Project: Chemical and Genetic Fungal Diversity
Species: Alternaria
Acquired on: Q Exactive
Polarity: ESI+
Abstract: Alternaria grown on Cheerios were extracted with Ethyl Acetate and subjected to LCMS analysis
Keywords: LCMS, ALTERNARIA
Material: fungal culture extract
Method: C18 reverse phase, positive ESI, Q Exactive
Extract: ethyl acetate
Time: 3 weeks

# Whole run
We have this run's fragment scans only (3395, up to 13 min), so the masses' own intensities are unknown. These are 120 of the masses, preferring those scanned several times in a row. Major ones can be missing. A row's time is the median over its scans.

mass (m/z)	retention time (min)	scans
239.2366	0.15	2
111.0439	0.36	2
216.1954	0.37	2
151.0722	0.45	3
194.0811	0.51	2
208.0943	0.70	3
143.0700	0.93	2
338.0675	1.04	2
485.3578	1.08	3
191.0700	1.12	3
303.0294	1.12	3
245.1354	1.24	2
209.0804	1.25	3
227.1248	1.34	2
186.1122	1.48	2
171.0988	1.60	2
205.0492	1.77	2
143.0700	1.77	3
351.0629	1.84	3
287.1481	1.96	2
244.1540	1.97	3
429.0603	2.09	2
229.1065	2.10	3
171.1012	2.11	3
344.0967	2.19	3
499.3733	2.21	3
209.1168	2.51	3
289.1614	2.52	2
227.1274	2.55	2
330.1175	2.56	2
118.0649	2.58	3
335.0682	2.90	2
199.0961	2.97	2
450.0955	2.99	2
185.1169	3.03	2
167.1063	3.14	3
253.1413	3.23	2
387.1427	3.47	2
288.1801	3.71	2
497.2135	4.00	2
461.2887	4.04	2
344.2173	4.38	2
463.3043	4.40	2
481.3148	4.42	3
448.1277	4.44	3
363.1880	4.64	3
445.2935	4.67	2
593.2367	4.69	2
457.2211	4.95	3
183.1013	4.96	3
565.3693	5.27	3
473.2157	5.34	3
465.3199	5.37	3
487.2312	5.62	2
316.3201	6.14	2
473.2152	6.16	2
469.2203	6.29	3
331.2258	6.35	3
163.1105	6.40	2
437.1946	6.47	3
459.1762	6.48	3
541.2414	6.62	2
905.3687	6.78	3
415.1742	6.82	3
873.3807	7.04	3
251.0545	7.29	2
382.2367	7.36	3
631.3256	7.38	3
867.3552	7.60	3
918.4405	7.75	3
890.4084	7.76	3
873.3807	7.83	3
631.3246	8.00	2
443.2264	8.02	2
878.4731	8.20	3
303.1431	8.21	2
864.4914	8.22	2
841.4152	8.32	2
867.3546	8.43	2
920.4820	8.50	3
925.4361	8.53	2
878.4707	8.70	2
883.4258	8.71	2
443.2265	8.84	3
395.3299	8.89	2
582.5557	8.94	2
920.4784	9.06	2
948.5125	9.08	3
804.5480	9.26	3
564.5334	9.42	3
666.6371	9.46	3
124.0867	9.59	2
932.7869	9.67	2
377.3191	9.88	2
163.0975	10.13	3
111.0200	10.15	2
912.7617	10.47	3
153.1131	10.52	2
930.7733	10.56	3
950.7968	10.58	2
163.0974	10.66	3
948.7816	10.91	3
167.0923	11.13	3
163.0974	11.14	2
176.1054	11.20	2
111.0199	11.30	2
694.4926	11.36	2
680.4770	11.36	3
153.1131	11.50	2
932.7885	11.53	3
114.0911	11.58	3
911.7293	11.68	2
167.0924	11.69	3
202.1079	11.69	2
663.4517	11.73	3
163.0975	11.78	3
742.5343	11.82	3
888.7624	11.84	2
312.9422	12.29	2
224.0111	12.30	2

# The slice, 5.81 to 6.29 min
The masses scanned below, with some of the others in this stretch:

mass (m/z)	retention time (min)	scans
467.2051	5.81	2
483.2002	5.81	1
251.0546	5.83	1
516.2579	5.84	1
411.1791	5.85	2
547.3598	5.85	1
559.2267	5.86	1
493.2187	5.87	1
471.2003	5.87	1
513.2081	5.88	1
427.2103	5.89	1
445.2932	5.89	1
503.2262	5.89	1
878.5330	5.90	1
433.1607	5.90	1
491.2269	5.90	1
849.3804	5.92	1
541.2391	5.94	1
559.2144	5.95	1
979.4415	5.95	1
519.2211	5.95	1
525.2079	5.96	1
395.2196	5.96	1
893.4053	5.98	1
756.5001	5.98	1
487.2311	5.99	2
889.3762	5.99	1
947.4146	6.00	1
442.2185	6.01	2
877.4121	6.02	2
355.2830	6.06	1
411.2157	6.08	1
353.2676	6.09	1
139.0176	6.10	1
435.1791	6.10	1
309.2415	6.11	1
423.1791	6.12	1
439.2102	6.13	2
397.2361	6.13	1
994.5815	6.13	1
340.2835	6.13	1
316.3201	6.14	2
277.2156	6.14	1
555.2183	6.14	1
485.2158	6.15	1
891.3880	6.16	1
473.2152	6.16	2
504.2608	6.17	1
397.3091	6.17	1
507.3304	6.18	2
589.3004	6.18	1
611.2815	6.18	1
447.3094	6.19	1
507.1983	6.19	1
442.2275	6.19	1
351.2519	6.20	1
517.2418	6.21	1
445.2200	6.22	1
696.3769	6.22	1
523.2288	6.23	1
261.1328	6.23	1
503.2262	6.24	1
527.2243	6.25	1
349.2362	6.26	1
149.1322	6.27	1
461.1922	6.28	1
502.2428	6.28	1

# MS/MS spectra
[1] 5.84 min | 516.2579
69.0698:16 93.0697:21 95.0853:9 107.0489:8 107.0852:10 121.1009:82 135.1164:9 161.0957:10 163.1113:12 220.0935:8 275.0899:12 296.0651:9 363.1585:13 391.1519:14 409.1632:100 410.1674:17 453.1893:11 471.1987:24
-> Ion formula probably C28H38NO8+. A better scan would help confirm this.
Fragment ions: 69.0698: C5H9+; 93.0697: C7H9+; 95.0853: C7H11+; 107.0489: C7H7O+; 107.0852: C8H11+; 135.1164: C10H15+; 161.0957: C11H13O+; 163.1113: C11H15O+; 275.0899: C15H15O5+; 453.1893: C26H29O7+; 471.1987: C26H31O8+

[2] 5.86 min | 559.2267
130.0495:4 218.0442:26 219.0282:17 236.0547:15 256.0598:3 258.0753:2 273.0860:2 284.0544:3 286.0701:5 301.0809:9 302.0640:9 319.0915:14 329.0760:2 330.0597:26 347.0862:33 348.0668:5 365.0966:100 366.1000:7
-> Composition C28H35N2O10+; not identified further.
Fragment ions: 130.0495: C5H8NO3+; 218.0442: C11H8NO4+; 219.0282: C11H7O5+; 236.0547: C11H10NO5+; 286.0701: C15H12NO5+; 301.0809: C15H13N2O5+; 319.0915: C15H15N2O6+; 330.0597: C16H12NO7+; 347.0862: C16H15N2O7+; 365.0966: C16H17N2O8+

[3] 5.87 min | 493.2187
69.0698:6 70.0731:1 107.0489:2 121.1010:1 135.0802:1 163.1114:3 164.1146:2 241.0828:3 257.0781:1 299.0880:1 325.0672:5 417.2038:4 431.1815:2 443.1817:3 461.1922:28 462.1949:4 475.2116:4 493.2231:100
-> Mass differences fit CH4O to 461.1922. Formula candidates: C22H38O10P+ 0.56; C27H34NaO7+ 0.39. The first would be C22H37O10P as [M+H]+. Under C22H38O10P+: assigned ions: 461.1922 C21H34O9P+, 443.1817 C21H32O8P+, 431.1815 C20H32O8P+, 417.2038 C20H34O7P+, 325.0672 C11H18O9P+, 299.0880 C10H20O8P+, 257.0781 C8H18O7P+, 241.0828 C8H18O6P+, 163.1114 C11H15O+, 135.0802 C9H11O+, 107.0489 C7H7O+, 69.0698 C5H9+. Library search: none.

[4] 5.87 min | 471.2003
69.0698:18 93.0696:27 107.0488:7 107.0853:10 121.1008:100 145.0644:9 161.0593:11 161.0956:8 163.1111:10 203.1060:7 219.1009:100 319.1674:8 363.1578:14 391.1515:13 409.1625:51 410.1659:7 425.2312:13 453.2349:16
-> Likely formula C26H30O8 ([M+H]+, ion C26H31O8+).
Fragment ions: 69.0698: C5H9+; 93.0696: C7H9+; 107.0488: C7H7O+; 107.0853: C8H11+; 145.0644: C10H9O+; 161.0593: C10H9O2+; 161.0956: C11H13O+; 163.1111: C11H15O+; 203.1060: C13H15O2+; 219.1009: C13H15O3+; 363.1578: C23H23O4+; 409.1625: C24H25O6+

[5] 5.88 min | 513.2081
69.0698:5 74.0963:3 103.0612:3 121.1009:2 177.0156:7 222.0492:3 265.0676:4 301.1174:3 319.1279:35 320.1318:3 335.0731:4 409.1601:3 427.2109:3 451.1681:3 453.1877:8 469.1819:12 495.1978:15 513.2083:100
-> Ion formula probably C26H34NaO9+.
Fragment ions: 69.0698: C5H9+; 177.0156: C7H6NaO4+; 265.0676: C11H14NaO6+; 335.0731: C14H16NaO8+; 409.1601: C22H26NaO6+; 427.2109: C25H31O6+; 453.1877: C24H30NaO7+; 469.1819: C24H30NaO8+; 495.1978: C26H32NaO8+; 513.2083: precursor

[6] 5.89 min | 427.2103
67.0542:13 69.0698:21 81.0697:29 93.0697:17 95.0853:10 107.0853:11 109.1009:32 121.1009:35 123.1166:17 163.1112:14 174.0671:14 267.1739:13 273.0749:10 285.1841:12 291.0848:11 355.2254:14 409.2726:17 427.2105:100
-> Ion formula probably C25H31O6+.
Fragment ions: 67.0542: C5H7+; 69.0698: C5H9+; 81.0697: C6H9+; 93.0697: C7H9+; 95.0853: C7H11+; 107.0853: C8H11+; 109.1009: C8H13+; 123.1166: C9H15+; 163.1112: C11H15O+; 174.0671: C11H10O2+•; 267.1739: C19H23O+; 273.0749: C15H13O5+; 285.1841: C19H25O2+; 291.0848: C15H15O6+; 355.2254: C23H31O3+; 427.2105: precursor

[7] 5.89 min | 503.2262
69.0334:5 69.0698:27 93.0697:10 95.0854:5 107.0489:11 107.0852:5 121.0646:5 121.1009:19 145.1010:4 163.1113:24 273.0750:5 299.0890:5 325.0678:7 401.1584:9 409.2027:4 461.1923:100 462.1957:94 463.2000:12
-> Fragments with one fitting formula: 163.1113 C11H15O+, 107.0852 C8H11+, 107.0489 C7H7O+, 95.0854 C7H11+, 93.0697 C7H9+, 69.0698 C5H9+. No confident formula. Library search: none.

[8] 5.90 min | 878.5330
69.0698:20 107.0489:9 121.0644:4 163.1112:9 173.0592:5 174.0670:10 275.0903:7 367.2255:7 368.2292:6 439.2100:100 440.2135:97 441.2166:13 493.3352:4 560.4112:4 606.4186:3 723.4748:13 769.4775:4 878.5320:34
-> Fragments with one fitting formula: 163.1112 C11H15O+, 107.0489 C7H7O+, 69.0698 C5H9+. No confident formula. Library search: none.

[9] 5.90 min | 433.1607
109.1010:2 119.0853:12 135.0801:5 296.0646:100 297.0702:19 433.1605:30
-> Ion formula probably C24H26NaO6+. This ion alone may not settle the call.
Fragment ions: 119.0853: C9H11+; 135.0801: C9H11O+; 296.0646: C15H13NaO5+•; 433.1605: precursor

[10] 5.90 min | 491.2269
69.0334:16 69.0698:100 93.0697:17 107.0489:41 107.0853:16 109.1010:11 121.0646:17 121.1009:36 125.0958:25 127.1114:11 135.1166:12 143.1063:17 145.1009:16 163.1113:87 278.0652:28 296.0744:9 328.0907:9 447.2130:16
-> Ion formula probably C26H35O9+.
Fragment ions: 69.0334: C4H5O+; 69.0698: C5H9+; 93.0697: C7H9+; 107.0489: C7H7O+; 107.0853: C8H11+; 109.1010: C8H13+; 121.0646: C8H9O+; 125.0958: C8H13O+; 127.1114: C8H15O+; 135.1166: C10H15+; 143.1063: C8H15O2+; 145.1009: C11H13+; 163.1113: C11H15O+

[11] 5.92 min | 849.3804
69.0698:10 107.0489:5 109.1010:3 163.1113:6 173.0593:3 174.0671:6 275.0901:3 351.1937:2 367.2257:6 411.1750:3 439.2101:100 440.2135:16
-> Fragments with one fitting formula: 163.1113 C11H15O+, 107.0489 C7H7O+, 69.0698 C5H9+. No confident formula. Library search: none.

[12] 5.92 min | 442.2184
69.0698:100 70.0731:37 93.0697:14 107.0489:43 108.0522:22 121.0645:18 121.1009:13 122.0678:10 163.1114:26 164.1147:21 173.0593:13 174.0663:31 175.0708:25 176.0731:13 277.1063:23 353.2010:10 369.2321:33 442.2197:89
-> Fragments with one fitting formula: 163.1114 C11H15O+, 121.0645 C8H9O+, 107.0489 C7H7O+, 93.0697 C7H9+, 69.0698 C5H9+. No confident formula. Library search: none.

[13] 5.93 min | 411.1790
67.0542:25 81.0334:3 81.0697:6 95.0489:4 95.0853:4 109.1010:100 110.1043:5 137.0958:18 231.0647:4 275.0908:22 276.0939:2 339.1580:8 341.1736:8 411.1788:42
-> Ion formula probably C24H27O6+.
Fragment ions: 67.0542: C5H7+; 81.0697: C6H9+; 95.0489: C6H7O+; 109.1010: C8H13+; 137.0958: C9H13O+; 231.0647: C13H11O4+; 275.0908: C15H15O5+; 339.1580: C21H23O4+; 341.1736: C21H25O4+; 411.1788: precursor

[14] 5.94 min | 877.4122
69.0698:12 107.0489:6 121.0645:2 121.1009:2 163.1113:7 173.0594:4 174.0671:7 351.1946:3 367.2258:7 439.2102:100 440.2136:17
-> Likely formula C26H30O6 ([2M+H]+, ion C52H61O12+). This ion alone may not settle the call.
Fragment ions: 69.0698: C5H9+; 107.0489: C7H7O+; 163.1113: C11H15O+; 173.0594: C11H9O2+; 367.2258: C24H31O3+; 439.2102: C26H31O6+

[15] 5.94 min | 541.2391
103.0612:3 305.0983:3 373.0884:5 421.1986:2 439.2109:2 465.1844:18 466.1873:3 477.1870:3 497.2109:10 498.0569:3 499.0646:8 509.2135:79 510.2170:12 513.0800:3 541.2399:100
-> Likely formula C28H38O9 ([M+Na]+, ion C28H38NaO9+).
Candidates for C28H38O9 [M+Na]+, with the chance of each: COC(=O)CC1=C(C)C2CC3(C)C(=O)OC4OC(C)C(=O)C(C(=O)OC)(C43)C2(C)CC=C1C(C)(C)OC 18%; none of these 82%
Fragment ions: 305.0983: C14H18NaO6+; 373.0884: C17H18NaO8+; 509.2135: C27H34NaO8+; 541.2399: precursor

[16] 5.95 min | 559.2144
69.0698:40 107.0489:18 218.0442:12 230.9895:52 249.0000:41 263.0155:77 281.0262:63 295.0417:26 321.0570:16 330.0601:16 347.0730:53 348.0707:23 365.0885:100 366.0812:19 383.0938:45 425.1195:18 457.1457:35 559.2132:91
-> Ion formula probably C27H36NaO11+. This ion alone may not settle the call.
Fragment ions: 69.0698: C5H9+; 107.0489: C7H7O+; 249.0000: C9H6NaO7+; 263.0155: C10H8NaO7+; 281.0262: C10H10NaO8+; 295.0417: C11H12NaO8+; 321.0570: C13H14NaO8+; 347.0730: C15H16NaO8+; 383.0938: C15H20NaO10+; 425.1195: C21H22NaO8+; 457.1457: C22H26NaO9+; 559.2132: precursor

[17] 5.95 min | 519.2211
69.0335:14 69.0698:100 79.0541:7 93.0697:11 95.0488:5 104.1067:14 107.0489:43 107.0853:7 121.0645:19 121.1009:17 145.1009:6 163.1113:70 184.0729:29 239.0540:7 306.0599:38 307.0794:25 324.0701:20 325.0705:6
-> Fragments with one fitting formula: 163.1113 C11H15O+, 145.1009 C11H13+, 121.0645 C8H9O+, 107.0853 C8H11+, 107.0489 C7H7O+, 104.1067 C5H14NO+, 93.0697 C7H9+, 79.0541 C6H7+, 69.0698 C5H9+, 69.0335 C4H5O+. No confident formula. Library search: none.

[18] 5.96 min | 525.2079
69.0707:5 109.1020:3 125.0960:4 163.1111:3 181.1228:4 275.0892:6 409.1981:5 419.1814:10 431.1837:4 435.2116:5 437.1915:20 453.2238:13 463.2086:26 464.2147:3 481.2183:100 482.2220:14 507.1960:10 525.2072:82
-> Ion formula probably C27H34NaO9+.
Fragment ions: 69.0707: C5H9+; 275.0892: C13H16NaO5+; 409.1981: C23H30NaO5+; 419.1814: C24H28NaO5+; 435.2116: C25H32NaO5+; 437.1915: C24H30NaO6+; 453.2238: C25H34NaO6+; 463.2086: C26H32NaO6+; 481.2183: C26H34NaO7+; 507.1960: C27H32NaO8+; 525.2072: precursor

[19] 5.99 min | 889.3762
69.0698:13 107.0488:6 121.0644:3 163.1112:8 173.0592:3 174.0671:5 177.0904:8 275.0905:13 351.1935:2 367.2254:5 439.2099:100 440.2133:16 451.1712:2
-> Fragments with one fitting formula: 163.1112 C11H15O+, 107.0488 C7H7O+, 69.0698 C5H9+. No confident formula. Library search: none.

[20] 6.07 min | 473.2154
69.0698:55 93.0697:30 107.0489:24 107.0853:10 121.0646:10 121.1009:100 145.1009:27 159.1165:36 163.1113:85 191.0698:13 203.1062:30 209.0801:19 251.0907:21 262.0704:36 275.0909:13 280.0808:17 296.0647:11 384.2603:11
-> Likely formula C26H32O8 ([M+H]+, ion C26H33O8+).
Fragment ions: 69.0698: C5H9+; 93.0697: C7H9+; 107.0489: C7H7O+; 107.0853: C8H11+; 121.0646: C8H9O+; 145.1009: C11H13+; 159.1165: C12H15+; 163.1113: C11H15O+; 191.0698: C11H11O3+; 203.1062: C13H15O2+; 209.0801: C11H13O4+; 251.0907: C13H15O5+; 275.0909: C15H15O5+

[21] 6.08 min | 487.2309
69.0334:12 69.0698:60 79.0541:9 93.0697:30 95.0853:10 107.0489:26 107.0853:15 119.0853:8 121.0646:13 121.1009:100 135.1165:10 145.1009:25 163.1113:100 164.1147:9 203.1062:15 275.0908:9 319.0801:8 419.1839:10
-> Likely formula C27H34O8 ([M+H]+, ion C27H35O8+).
Fragment ions: 69.0334: C4H5O+; 69.0698: C5H9+; 79.0541: C6H7+; 93.0697: C7H9+; 95.0853: C7H11+; 107.0489: C7H7O+; 107.0853: C8H11+; 119.0853: C9H11+; 121.0646: C8H9O+; 135.1165: C10H15+; 145.1009: C11H13+; 163.1113: C11H15O+; 203.1062: C13H15O2+; 275.0908: C15H15O5+; 319.0801: C16H15O7+; 419.1839: C26H27O5+

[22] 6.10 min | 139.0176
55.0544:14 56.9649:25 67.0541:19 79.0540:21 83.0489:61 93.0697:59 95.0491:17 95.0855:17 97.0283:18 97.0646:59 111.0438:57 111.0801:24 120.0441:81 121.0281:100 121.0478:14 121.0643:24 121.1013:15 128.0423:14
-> Reads as calcium adduct ion (CaC4H7N2O+). A better scan would help confirm this.

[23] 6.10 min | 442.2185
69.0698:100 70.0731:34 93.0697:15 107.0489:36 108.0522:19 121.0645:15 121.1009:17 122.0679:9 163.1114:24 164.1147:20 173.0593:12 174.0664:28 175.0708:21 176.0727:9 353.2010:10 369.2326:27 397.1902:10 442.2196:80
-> Ion formula probably C23H33NNaO6+. This ion alone may not settle the call.
Fragment ions: 69.0698: C5H9+; 93.0697: C7H9+; 107.0489: C7H7O+; 121.0645: C8H9O+; 163.1114: C11H15O+; 173.0593: C11H9O2+; 174.0664: C11H10O2+•; 442.2196: precursor

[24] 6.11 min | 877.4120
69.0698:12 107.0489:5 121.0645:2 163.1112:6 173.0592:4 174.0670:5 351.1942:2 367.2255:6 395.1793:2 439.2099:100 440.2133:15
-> Possibly a dimer of the ion at 439.2099. Fragments with one fitting formula: 163.1112 C11H15O+, 69.0698 C5H9+. No confident formula. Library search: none.

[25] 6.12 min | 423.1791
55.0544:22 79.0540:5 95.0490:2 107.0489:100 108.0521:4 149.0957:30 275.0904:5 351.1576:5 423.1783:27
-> Composition C25H27O6+; not identified further.
Fragment ions: 55.0544: C4H7+; 79.0540: C6H7+; 107.0489: C7H7O+; 149.0957: C10H13O+; 275.0904: C15H15O5+; 351.1576: C22H23O4+; 423.1783: precursor

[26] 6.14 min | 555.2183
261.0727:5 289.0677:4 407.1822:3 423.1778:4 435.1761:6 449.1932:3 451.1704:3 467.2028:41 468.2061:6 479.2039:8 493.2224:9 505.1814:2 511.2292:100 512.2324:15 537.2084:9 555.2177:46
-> Likely formula C28H36O10 ([M+Na]+, ion C28H36NaO10+).
Fragment ions: 261.0727: C12H14NaO5+; 289.0677: C13H14NaO6+; 435.1761: C24H28NaO6+; 467.2028: C25H32NaO7+; 511.2292: C27H36NaO8+; 537.2084: C28H34NaO9+; 555.2177: precursor

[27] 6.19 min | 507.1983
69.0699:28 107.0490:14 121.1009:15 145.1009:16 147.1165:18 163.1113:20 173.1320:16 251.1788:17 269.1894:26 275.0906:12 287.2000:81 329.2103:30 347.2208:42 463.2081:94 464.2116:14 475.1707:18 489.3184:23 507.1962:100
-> Likely formula C27H32O8 ([M+Na]+, ion C27H32NaO8+).
Fragment ions: 69.0699: C5H9+; 107.0490: C7H7O+; 145.1009: C11H13+; 147.1165: C11H15+; 163.1113: C11H15O+; 173.1320: C13H17+; 251.1788: C19H23+; 269.1894: C19H25O+; 275.0906: C15H15O5+; 287.2000: C19H27O2+; 329.2103: C21H29O3+; 463.2081: C26H32NaO6+; 475.1707: C26H28NaO7+; 507.1962: precursor

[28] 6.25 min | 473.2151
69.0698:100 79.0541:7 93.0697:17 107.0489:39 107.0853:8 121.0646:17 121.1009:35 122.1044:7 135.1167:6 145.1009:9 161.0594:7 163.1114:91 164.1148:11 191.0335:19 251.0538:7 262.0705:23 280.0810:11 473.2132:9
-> Ion formula probably C26H33O8+. A better scan would help confirm this.
Fragment ions: 69.0698: C5H9+; 79.0541: C6H7+; 93.0697: C7H9+; 107.0489: C7H7O+; 107.0853: C8H11+; 121.0646: C8H9O+; 135.1167: C10H15+; 145.1009: C11H13+; 161.0594: C10H9O2+; 163.1114: C11H15O+; 191.0335: C10H7O4+; 251.0538: C12H11O6+; 473.2132: precursor

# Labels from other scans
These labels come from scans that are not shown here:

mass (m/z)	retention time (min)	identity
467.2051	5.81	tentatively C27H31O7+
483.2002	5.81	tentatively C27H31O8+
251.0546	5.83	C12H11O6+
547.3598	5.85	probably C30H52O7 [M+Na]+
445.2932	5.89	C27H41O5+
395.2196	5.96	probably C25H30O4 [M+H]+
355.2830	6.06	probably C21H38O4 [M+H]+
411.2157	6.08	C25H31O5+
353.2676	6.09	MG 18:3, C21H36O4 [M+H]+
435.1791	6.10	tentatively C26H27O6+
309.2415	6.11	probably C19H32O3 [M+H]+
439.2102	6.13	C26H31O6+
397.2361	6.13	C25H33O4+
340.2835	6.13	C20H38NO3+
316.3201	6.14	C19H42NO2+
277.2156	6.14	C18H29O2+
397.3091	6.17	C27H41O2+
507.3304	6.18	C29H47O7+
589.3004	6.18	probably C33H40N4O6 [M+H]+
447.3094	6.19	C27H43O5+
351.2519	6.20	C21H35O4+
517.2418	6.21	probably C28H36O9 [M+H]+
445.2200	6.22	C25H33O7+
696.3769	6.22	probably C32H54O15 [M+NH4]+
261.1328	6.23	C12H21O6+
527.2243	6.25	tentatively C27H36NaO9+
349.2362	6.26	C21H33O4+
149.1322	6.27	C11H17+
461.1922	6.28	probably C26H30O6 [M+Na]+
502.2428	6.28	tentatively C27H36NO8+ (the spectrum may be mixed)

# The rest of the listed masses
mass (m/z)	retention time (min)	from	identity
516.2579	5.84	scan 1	tentatively C28H38NO8+
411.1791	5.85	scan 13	tentatively C24H27O6+
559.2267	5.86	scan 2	C28H35N2O10+
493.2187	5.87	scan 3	unknown
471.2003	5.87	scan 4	probably C26H30O8 [M+H]+
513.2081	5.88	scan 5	tentatively C26H34NaO9+
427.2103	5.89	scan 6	tentatively C25H31O6+
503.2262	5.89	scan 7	unknown
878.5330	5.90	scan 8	unknown
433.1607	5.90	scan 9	tentatively C24H26NaO6+
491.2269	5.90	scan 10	tentatively C26H35O9+
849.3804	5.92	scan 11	unknown
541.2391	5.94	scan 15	probably C28H38O9 [M+Na]+
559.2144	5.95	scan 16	tentatively C27H36NaO11+
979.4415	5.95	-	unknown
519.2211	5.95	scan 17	unknown
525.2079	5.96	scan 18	tentatively C27H34NaO9+
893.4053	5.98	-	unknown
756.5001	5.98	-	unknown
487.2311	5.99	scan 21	probably C27H34O8 [M+H]+
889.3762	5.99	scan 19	unknown
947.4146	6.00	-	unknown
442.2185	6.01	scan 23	tentatively C23H33NNaO6+
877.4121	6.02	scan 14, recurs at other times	probably C26H30O6 [2M+H]+ (perhaps background, or a peak's tail)
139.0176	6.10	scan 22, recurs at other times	probably a calcium adduct ion (perhaps background, or a peak's tail)
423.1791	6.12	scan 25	C25H27O6+
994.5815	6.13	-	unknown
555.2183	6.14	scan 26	probably C28H36O10 [M+Na]+
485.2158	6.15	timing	probably [M+H]+ of the molecule that gives 507.1983 (C27H32O8)
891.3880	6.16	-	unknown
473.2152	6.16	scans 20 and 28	probably C26H32O8 [M+H]+
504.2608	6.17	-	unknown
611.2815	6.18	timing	probably [M+Na]+ of the molecule that gives 589.3004 (C33H40N4O6)
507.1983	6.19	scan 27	probably C27H32O8 [M+Na]+
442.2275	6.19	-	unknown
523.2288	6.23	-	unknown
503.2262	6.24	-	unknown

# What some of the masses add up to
- At 6.18 min, 2 masses probably come from one molecule, C33H40N4O6: 589.3004 [M+H]+ and 611.2815 [M+Na]+.
- At 6.19 min, 2 masses probably come from one molecule, C27H32O8: 507.1983 [M+Na]+ and 485.2158 [M+H]+.